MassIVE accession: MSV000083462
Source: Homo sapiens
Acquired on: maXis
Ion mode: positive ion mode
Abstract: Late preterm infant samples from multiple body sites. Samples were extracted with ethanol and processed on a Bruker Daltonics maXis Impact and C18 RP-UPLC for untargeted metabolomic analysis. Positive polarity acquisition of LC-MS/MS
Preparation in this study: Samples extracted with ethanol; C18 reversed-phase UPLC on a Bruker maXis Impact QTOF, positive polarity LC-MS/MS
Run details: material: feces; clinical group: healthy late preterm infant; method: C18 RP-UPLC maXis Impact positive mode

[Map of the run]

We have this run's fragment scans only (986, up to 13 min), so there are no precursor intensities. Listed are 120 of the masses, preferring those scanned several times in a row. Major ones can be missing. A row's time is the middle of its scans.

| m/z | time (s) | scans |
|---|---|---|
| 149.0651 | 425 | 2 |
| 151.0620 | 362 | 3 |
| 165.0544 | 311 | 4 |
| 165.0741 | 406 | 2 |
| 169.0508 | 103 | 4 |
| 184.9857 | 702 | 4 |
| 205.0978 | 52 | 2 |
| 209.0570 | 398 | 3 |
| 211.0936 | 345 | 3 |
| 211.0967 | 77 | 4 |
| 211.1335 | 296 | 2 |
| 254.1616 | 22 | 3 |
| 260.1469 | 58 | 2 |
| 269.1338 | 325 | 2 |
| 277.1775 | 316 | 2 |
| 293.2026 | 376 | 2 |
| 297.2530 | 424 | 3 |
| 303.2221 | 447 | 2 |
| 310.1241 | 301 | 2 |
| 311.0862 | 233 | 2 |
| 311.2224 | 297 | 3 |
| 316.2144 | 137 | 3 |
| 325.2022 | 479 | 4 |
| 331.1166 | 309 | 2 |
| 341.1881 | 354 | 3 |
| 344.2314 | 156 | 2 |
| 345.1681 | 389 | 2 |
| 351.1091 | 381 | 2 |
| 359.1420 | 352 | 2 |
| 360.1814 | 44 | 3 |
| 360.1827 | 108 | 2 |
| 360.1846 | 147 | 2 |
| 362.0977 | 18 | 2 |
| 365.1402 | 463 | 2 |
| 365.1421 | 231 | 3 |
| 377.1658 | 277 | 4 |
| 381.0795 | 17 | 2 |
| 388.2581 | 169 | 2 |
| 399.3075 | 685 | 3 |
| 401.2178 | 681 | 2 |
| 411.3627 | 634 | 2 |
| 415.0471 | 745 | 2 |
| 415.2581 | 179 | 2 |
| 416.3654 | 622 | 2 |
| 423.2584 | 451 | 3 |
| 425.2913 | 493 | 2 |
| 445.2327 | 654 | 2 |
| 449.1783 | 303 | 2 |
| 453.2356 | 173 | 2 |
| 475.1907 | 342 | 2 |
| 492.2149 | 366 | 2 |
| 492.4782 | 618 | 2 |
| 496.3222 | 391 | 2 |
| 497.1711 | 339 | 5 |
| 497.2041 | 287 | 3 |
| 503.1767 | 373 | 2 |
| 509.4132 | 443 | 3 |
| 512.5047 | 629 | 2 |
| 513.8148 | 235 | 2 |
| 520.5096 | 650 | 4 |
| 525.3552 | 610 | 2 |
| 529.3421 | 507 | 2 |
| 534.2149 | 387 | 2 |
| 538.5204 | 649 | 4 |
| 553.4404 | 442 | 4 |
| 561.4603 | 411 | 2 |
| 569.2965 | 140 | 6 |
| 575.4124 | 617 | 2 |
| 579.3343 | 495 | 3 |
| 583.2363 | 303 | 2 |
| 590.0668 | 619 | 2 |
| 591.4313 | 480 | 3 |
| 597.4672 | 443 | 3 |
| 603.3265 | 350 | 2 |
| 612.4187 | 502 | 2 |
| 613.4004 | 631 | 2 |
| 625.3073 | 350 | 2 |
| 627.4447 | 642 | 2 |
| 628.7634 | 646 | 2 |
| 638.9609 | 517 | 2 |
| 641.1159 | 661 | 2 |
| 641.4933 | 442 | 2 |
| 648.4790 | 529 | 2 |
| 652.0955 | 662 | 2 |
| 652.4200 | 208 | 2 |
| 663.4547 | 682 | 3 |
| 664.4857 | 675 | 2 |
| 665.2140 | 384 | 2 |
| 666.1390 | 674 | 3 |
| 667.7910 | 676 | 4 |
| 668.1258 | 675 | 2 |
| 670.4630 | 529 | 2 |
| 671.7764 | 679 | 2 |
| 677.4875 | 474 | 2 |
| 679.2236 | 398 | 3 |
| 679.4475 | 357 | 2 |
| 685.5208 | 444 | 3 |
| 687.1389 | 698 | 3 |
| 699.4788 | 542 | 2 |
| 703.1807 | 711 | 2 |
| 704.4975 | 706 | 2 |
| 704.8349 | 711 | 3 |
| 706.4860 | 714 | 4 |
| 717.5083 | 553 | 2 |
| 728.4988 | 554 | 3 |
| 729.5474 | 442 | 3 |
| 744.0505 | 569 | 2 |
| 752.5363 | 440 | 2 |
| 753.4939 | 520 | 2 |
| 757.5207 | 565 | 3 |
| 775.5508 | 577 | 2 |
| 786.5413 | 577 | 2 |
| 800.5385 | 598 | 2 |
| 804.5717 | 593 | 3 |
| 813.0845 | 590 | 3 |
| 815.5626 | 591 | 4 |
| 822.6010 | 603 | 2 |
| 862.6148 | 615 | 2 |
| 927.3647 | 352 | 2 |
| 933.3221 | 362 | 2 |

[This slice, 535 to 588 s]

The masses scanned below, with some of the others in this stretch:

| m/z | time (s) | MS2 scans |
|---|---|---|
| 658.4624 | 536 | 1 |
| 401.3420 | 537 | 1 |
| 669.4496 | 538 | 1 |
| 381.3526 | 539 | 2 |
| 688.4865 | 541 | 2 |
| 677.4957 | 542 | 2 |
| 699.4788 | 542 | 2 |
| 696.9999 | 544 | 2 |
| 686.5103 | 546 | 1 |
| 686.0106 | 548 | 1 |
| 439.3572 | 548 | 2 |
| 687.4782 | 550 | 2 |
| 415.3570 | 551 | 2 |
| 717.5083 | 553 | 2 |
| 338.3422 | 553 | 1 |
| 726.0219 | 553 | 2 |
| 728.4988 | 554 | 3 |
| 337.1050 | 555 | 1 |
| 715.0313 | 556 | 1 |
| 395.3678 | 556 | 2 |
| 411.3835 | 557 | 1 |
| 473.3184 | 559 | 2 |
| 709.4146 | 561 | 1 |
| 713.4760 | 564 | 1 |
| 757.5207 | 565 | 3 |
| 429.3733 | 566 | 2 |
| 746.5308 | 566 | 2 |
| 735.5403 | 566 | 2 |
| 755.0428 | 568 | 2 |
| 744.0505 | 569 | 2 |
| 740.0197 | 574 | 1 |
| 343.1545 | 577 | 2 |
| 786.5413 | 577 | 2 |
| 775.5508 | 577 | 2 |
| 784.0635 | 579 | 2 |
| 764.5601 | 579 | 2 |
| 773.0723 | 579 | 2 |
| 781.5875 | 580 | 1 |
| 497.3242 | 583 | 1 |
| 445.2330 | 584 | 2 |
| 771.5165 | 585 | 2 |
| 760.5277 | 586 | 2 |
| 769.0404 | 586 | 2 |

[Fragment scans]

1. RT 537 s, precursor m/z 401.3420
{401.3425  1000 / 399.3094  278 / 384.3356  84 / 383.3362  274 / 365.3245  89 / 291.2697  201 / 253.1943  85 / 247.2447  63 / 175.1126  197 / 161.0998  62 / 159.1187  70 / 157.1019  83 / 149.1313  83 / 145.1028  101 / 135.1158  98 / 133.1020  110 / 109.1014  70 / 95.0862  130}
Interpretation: Ion formula C27H45O2+; adduct and structure open. (p = 0.99). Likely class: Steroids and steroid derivatives.
Candidates for C27H44O2 [M+H]+, with the chance of each: 7-Oxocholesterol, CC(C)CCCC(C)C1CCC2C3C(=O)C=C4CC(O)CCC4(C)C3CCC12C 0.26; alfacalcidol, C=C1C(=CC=C2CCCC3(C)C2CCC3C(C)CCCC(C)C)CC(O)CC1O 0.12; cholesta-5,7-dien-3beta,25-diol, CC(CCCC(C)(C)O)C1CCC2C3=CC=C4CC(O)CCC4(C)C3CCC21C 0.04; none of these 0.58
Peak assignments: 401.3425: C27H45O2+ precursor; 383.3362: C27H43O+ (H2O lost); 365.3245: C27H41+ (2 H2O lost); 291.2697: C20H35O+ (C7H10O lost); 247.2447: C18H31+ (C9H14O2 lost); 175.1126: C12H15O+; 159.1187: C12H15+; 157.1019: C12H13+; 145.1028: C11H13+; 133.1020: C10H13+; 109.1014: C8H13+; 95.0862: C7H11+

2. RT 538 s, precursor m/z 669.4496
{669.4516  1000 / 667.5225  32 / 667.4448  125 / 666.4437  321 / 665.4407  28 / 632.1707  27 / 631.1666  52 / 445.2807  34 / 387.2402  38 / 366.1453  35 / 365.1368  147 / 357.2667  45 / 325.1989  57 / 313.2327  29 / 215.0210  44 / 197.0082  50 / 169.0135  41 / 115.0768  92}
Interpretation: Ion formula C35H67NaO8P+; adduct and structure open. This ion alone may not settle the call.

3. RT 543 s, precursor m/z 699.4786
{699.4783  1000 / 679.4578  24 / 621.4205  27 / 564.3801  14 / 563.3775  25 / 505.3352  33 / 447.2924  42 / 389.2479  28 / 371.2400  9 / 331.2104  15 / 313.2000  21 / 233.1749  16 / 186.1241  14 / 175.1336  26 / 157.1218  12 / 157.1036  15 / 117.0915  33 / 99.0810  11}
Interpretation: A weak lead: PC 30:4, C38H68NO8P, [M+H]+. What was isolated is the M+1 isotope of that ion. (p = 0.61)

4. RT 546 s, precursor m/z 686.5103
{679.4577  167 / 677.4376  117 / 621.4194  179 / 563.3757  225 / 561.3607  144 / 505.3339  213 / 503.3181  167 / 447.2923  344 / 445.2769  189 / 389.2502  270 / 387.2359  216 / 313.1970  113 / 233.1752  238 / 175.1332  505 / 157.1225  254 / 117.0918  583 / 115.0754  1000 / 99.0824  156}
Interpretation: Fragments with one fitting formula: 99.0824 C6H11O+. Ranked ion formulas (unconfirmed): C38H73NO7P+, score 0.23. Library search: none.

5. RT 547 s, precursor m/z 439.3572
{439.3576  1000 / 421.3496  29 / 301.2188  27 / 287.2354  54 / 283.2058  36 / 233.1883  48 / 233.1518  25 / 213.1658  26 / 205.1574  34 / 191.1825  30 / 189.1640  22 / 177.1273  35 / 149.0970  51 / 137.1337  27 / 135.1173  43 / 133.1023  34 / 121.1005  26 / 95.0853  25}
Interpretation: Ion C30H47O2+, likely [M+H]+ of C30H46O2; structure open. (p = 0.96). Likely class: Prenol lipids.
Candidates for C30H46O2 [M+H]+, with the chance of each: Olean-12-ene-3,11-dione, CC1(C)CCC2(C)CCC3(C)C(=CC(=O)C4C5(C)CCC(=O)C(C)(C)C5CCC43C)C2C1 0.07; CC1CCC2(C)CCC3(C)C(=CC(=O)C4C5(C)CCC(=O)C(C)(C)C5CCC43C)C2C1C 0.03; none of these 0.90
Peak assignments: 439.3576: C30H47O2+ precursor; 421.3496: C30H45O+ (H2O lost); 301.2188: C20H29O2+ (C10H18 lost); 283.2058: C20H27O+ (C10H20O lost); 213.1658: C16H21+; 189.1640: C14H21+; 177.1273: C12H17O+; 149.0970: C10H13O+; 137.1337: C10H17+; 135.1173: C10H15+; 133.1023: C10H13+; 121.1005: C9H13+; 95.0853: C7H11+

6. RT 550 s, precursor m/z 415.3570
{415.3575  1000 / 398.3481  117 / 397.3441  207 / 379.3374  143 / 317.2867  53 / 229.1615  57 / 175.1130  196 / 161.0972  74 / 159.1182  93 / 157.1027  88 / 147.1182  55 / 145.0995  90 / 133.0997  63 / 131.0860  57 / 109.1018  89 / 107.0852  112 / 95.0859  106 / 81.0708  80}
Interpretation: Ion C28H47O2+, likely [M+H]+ of C28H46O2; structure open. (p = 0.70). Likely class: Steroids and steroid derivatives.
Candidates for C28H46O2 [M+H]+, with the chance of each: 7-Ketocampesterol, CC(C)C(C)CCC(C)C1CCC2C3C(=O)C=C4CC(O)CCC4(C)C3CCC12C 0.18; CC(C)C(C)CCC(C)C1CCC2C3C(C=O)=C4CC(O)CCC4(C)C3CCC12C 0.16; CCC(CCCC1CCC2C3C(=O)C=C4CC(O)CCC4(C)C3CCC12C)C(C)C 0.09; CC(CCCC(C)(C)C)C1CCC2C3C(=O)C=C4CC(O)CCC4(C)C3CCC12C 0.08; none of these 0.49
Peak assignments: 415.3575: C28H47O2+ precursor; 379.3374: C28H43+ (2 H2O lost); 317.2867: C22H37O+ (C6H10O lost); 229.1615: C16H21O+ (C12H26O lost); 175.1130: C12H15O+; 161.0972: C11H13O+; 159.1182: C12H15+; 157.1027: C12H13+; 147.1182: C11H15+; 131.0860: C10H11+; 109.1018: C8H13+; 107.0852: C8H11+; 95.0859: C7H11+; 81.0708: C6H9+

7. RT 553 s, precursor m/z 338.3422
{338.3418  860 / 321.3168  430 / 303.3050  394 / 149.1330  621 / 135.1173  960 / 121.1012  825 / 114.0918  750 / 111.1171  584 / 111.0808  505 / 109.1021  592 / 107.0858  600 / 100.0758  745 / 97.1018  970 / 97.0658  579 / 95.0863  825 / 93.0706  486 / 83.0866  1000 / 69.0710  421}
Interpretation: Ion C22H44NO+, likely [M+H]+ of C22H43NO; structure open. (p = 0.97). Likely class: Fatty Acyls.
Peak assignments: 338.3418: C22H44NO+ precursor; 321.3168: C22H41O+ (NH3 lost); 303.3050: C22H39+ (H2O + NH3 lost); 149.1330: C11H17+; 135.1173: C10H15+; 121.1012: C9H13+; 114.0918: C6H12NO+; 111.1171: C8H15+; 111.0808: C7H11O+; 109.1021: C8H13+; 107.0858: C8H11+; 100.0758: C5H10NO+; 97.1018: C7H13+; 97.0658: C6H9O+; 95.0863: C7H11+; 93.0706: C7H9+; 83.0866: C6H11+; 69.0710: C5H9+

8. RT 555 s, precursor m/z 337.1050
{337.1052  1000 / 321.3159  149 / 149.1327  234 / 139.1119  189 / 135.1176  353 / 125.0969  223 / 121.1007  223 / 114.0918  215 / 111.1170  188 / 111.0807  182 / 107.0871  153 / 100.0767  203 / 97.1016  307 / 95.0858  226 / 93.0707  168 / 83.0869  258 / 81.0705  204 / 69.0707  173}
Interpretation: Fragments with one fitting formula: 111.1170 C8H15+, 107.0871 C8H11+, 97.1016 C7H13+, 93.0707 C7H9+, 83.0869 C6H11+, 81.0705 C6H9+, 69.0707 C5H9+. Ranked ion formulas (unconfirmed): C16H21N2O2S2+, score 0.16; C15H17N2O7+, score 0.11. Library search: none.

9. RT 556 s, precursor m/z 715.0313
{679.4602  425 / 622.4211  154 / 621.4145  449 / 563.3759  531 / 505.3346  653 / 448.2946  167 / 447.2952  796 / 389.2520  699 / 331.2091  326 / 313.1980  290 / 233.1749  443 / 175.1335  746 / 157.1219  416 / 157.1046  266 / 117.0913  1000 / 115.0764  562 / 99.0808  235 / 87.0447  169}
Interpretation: Fragments with one fitting formula: 87.0447 C4H7O2+. No confident formula. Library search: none.

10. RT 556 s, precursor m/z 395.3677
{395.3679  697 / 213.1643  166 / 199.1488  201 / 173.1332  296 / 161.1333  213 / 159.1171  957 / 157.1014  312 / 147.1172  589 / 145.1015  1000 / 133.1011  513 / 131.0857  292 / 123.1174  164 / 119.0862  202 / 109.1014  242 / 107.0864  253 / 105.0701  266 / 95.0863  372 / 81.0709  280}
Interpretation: Best ion formula, uncertain: C29H47+. (p = 0.88). Likely class: Steroids and steroid derivatives.
Candidates, with the chance of each: Ikshusterol, CCC(CCC(C)C1CCC2C3C(O)C=C4CC(O)CCC4(C)C3CCC12C)C(C)C as [M+H-2H2O]+ 0.19; Stigmast-4-ene-3,6-diol, CCC(CCC(C)C1CCC2C3CC(O)C4=CC(O)CCC4(C)C3CCC12C)C(C)C as [M+H-2H2O]+ 0.04; CCC(CCC(C)C1CCC2C3C=CC4=CC=CCC4(C)C3CCC12C)C(C)C as [M+H]+ 0.04; none of these 0.73
Peak assignments: 395.3679: C29H47+ precursor; 213.1643: C16H21+ (C13H26 lost); 199.1488: C15H19+ (C14H28 lost); 173.1332: C13H17+; 161.1333: C12H17+; 159.1171: C12H15+; 157.1014: C12H13+; 147.1172: C11H15+; 145.1015: C11H13+; 133.1011: C10H13+; 131.0857: C10H11+; 123.1174: C9H15+; 119.0862: C9H11+; 109.1014: C8H13+; 107.0864: C8H11+; 105.0701: C8H9+; 95.0863: C7H11+; 81.0709: C6H9+

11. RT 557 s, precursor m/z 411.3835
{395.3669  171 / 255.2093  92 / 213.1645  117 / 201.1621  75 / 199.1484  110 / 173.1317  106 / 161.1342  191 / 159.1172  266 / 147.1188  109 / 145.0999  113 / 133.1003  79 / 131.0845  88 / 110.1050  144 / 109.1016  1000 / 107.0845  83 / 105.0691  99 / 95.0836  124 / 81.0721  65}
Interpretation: Ion C26H51O3+, likely [M+H]+ of C26H50O3; structure open. A better scan would help confirm this. (p = 0.88).
Peak assignments: 161.1342: C12H17+; 159.1172: C12H15+; 147.1188: C11H15+; 109.1016: C8H13+; 105.0691: C8H9+

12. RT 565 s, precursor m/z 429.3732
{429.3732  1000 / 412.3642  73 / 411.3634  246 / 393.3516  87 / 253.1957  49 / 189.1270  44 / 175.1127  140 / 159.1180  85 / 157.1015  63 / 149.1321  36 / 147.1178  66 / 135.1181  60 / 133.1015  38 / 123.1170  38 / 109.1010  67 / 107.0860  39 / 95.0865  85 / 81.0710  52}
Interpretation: Tentatively CCC(CCC(C)C1CCC2C3C(=O)C=C4CC(O)CCC4(C)C3CCC12C)C(C)C or a related isomer (C29H48O2, [M+H]+). (p = 0.51). Likely class: Steroids and steroid derivatives.
Candidates for C29H48O2 [M+H]+, with the chance of each: CCC(CCC(C)C1CCC2C3C(=O)C=C4CC(O)CCC4(C)C3CCC12C)C(C)C 0.24; 6alpha-hydroxystigmast-4-en-3-one, CCC(CCC(C)C1CCC2C3CC(O)C4=CC(=O)CCC4(C)C3CCC12C)C(C)C 0.10; CCC(CCC(C)C1CCC2C3C(C=O)=C4CC(O)CCC4(C)C3CCC12C)C(C)C 0.05; none of these 0.61
Peak assignments: 429.3732: C29H49O2+ precursor; 411.3634: C29H47O+ (H2O lost); 393.3516: C29H45+ (2 H2O lost); 189.1270: C13H17O+; 175.1127: C12H15O+; 159.1180: C12H15+; 157.1015: C12H13+; 149.1321: C11H17+; 147.1178: C11H15+; 135.1181: C10H15+; 133.1015: C10H13+; 123.1170: C9H15+; 109.1010: C8H13+; 107.0860: C8H11+; 95.0865: C7H11+; 81.0710: C6H9+

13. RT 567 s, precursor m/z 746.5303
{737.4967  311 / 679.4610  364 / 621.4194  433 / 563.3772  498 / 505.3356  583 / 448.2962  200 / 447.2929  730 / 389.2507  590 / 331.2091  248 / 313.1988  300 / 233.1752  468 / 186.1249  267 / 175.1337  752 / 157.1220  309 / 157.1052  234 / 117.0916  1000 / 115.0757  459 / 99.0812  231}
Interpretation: Ranked ion formulas (unconfirmed): C40H77NO9P+, score 0.12. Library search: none.

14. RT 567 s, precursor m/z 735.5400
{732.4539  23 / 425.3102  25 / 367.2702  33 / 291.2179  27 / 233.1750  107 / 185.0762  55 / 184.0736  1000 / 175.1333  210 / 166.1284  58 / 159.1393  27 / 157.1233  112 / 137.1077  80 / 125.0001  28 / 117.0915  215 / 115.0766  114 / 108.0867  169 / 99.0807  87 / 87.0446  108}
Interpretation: Best ion formula, uncertain: C42H76N2O6P+. A better scan would help confirm this. (p = 0.84).
Peak assignments: 184.0736: C5H15NO4P+; 175.1333: C9H19O3+; 157.1233: C9H17O2+; 137.1077: C8H13N2+; 117.0915: C6H13O2+; 115.0766: C6H11O2+; 99.0807: C6H11O+; 87.0446: C4H7O2+

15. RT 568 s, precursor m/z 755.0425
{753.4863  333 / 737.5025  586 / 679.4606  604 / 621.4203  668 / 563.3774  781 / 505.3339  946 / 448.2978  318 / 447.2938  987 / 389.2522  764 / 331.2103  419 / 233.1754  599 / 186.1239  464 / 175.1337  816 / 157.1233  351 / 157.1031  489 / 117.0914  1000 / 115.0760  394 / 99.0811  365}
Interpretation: Fragments with one fitting formula: 157.1031 C12H13+. No confident formula. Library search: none.

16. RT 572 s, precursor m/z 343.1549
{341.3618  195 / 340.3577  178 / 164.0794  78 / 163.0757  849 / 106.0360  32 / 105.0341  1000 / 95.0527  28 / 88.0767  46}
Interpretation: [M+H]+ of C20H22O5; best candidate, uncertain: Di(propylene glycol) dibenzoate, CC(COCC(C)OC(=O)c1ccccc1)OC(=O)c1ccccc1. (p = 0.59). Likely class: Benzene and substituted derivatives.
Candidates for C20H22O5 [M+H]+, with the chance of each: Di(propylene glycol) dibenzoate, CC(COCC(C)OC(=O)c1ccccc1)OC(=O)c1ccccc1 0.59; 2-(2-benzoyloxypropoxy)propyl benzoate, CC(COC(=O)c1ccccc1)OCC(C)OC(=O)c1ccccc1 0.11; 3-(3-benzoyloxypropoxy)propyl benzoate, O=C(OCCCOCCCOC(=O)c1ccccc1)c1ccccc1 0.10; 2-(1-benzoyloxypropan-2-yloxy)propyl benzoate, CC(COC(=O)c1ccccc1)OC(C)COC(=O)c1ccccc1 0.09; none of these 0.11
Peak assignments: 163.0757: C10H11O2+ (C10H12O3 lost); 105.0341: C7H5O+

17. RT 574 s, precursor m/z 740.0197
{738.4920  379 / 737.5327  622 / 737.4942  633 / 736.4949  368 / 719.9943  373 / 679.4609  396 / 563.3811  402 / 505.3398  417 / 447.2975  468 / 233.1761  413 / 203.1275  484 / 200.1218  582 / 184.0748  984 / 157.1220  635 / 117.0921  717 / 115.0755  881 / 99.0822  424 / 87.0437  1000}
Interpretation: Fragments with one fitting formula: 99.0822 C6H11O+, 87.0437 C4H7O2+. No confident formula. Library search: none.

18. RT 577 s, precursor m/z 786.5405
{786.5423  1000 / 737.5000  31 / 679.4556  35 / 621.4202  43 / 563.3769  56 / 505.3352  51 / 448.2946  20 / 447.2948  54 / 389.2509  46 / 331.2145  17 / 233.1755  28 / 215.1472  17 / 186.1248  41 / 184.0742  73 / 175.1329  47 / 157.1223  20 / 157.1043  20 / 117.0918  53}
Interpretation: Best ion formula, uncertain: C44H78NNaO7P+. This ion alone may not settle the call. (p = 0.81).
Peak assignments: 786.5423: C44H78NNaO7P+ precursor; 233.1755: C12H25O4+; 186.1248: C11H17NNa+; 175.1329: C9H19O3+; 157.1223: C9H17O2+; 117.0918: C6H13O2+

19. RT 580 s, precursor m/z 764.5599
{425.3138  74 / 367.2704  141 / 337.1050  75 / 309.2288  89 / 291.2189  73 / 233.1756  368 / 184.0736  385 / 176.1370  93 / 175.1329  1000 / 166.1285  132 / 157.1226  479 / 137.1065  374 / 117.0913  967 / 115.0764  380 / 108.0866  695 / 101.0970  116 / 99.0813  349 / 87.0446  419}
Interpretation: Probably PC O-36:6, C44H78NO7P, as [M+H]+. A better scan would help confirm this. (p = 0.75).
Peak assignments: 233.1756: C12H25O4+; 184.0736: C5H15NO4P+; 175.1329: C9H19O3+; 157.1226: C9H17O2+; 117.0913: C6H13O2+; 115.0764: C6H11O2+; 101.0970: C6H13O+; 99.0813: C6H11O+; 87.0446: C4H7O2+

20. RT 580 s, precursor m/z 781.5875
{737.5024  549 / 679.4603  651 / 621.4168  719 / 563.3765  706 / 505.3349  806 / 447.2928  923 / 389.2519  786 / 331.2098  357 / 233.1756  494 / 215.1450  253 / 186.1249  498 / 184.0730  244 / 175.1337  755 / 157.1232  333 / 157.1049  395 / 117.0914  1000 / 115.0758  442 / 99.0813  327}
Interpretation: Elutes with scan 19, and the two masses fit one molecule, C44H78NO7P, as [M+H]+ there and [M+NH4]+ here. That would make the ion C44H82N2O7P+.
Peak assignments: 331.2098: C24H27O+; 233.1756: C12H25O4+; 215.1450: C15H19O+; 184.0730: C5H15NO4P+; 175.1337: C9H19O3+; 157.1232: C9H17O2+; 117.0914: C6H13O2+; 115.0758: C6H11O2+; 99.0813: C6H11O+

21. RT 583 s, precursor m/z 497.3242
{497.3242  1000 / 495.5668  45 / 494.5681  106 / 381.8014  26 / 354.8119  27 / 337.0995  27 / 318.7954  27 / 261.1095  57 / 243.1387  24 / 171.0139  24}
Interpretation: Ion formula C29H46NaO5+; adduct and structure open. This ion alone may not settle the call.

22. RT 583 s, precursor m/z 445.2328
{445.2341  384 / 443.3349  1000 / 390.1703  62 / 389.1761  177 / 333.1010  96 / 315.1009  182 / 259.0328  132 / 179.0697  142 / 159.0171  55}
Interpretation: Ion formula C20H39NaO7P+; adduct and structure open. This ion alone may not settle the call. Much of the strong signal is not assigned to this ion.

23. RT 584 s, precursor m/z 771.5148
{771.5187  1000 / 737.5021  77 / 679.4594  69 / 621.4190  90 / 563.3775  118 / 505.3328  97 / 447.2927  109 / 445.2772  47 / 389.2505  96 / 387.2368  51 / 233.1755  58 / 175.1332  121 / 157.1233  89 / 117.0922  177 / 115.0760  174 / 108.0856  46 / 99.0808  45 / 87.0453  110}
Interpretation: Best ion formula, uncertain: C42H76O10P+.
Peak assignments: 771.5187: C42H76O10P+ precursor; 679.4594: C35H68O10P+ (C7H8 lost); 505.3328: C26H50O7P+; 447.2927: C23H44O6P+; 445.2772: C23H42O6P+; 233.1755: C12H25O4+; 175.1332: C9H19O3+; 157.1233: C9H17O2+; 117.0922: C6H13O2+; 115.0760: C6H11O2+; 99.0808: C6H11O+; 87.0453: C4H7O2+

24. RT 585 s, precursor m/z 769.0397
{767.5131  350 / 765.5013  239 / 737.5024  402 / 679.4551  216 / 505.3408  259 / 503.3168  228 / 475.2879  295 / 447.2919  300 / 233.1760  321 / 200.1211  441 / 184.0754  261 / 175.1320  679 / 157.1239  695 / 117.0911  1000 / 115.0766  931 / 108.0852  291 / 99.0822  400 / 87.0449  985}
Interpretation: Fragments with one fitting formula: 99.0822 C6H11O+, 87.0449 C4H7O2+. No confident formula. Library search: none.

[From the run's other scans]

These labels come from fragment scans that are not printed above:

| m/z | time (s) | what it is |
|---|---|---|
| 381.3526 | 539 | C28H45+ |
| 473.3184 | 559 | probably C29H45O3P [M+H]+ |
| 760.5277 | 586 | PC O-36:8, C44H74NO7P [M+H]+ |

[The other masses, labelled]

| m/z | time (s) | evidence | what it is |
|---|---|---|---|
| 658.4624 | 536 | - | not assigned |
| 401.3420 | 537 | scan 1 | C27H45O2+ |
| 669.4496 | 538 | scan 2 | probably C35H67NaO8P+ |
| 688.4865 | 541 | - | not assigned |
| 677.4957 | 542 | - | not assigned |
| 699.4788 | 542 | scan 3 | perhaps an isotope peak of C38H69NO8P+ |
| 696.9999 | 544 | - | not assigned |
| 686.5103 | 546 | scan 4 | not assigned |
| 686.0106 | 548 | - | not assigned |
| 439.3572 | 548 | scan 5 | probably C30H46O2 [M+H]+ |
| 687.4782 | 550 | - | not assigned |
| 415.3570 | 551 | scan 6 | probably C28H46O2 [M+H]+ |
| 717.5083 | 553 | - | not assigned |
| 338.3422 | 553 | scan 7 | probably C22H43NO [M+H]+ |
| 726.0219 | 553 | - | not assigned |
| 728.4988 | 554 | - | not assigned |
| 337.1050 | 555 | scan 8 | not assigned |
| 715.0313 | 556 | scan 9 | not assigned |
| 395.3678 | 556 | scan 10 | tentatively C29H47+ |
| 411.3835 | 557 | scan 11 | probably C26H50O3 [M+H]+ |
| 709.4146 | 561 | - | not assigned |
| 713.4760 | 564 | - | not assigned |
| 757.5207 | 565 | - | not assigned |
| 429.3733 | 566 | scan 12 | tentatively CCC(CCC(C)C1CCC2C3C(=O)C=C4CC(O)CCC4(C)C3CCC12C)C(C)C or an isomer, C29H48O2 [M+H]+ |
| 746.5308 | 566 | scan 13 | not assigned |
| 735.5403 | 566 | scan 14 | tentatively C42H76N2O6P+ |
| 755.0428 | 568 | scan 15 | not assigned |
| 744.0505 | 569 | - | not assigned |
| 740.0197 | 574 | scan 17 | not assigned |
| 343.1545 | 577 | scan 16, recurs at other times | tentatively Di(propylene glycol) dibenzoate, C20H22O5 [M+H]+, usually a lab contaminant (perhaps background, or a peak's tail) |
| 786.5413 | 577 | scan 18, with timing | probably [M+Na]+ of the molecule that gives 764.5601 (likely PC O-36:6) |
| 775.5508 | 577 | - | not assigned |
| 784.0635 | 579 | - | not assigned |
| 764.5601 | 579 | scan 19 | likely PC O-36:6, C44H78NO7P [M+H]+ |
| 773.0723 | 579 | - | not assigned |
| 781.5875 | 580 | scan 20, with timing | probably [M+NH4]+ of the molecule that gives 764.5601 (likely PC O-36:6) |
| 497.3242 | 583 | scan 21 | probably C29H46NaO5+ |
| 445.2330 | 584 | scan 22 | probably C20H39NaO7P+ (the spectrum may be mixed) |
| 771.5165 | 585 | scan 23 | tentatively C42H76O10P+ |
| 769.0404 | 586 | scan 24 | not assigned |

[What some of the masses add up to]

- At 579 s, 3 masses probably come from one molecule, likely PC O-36:6 (C44H78NO7P): 764.5601 [M+H]+, 786.5413 [M+Na]+ and 781.5875 [M+NH4]+.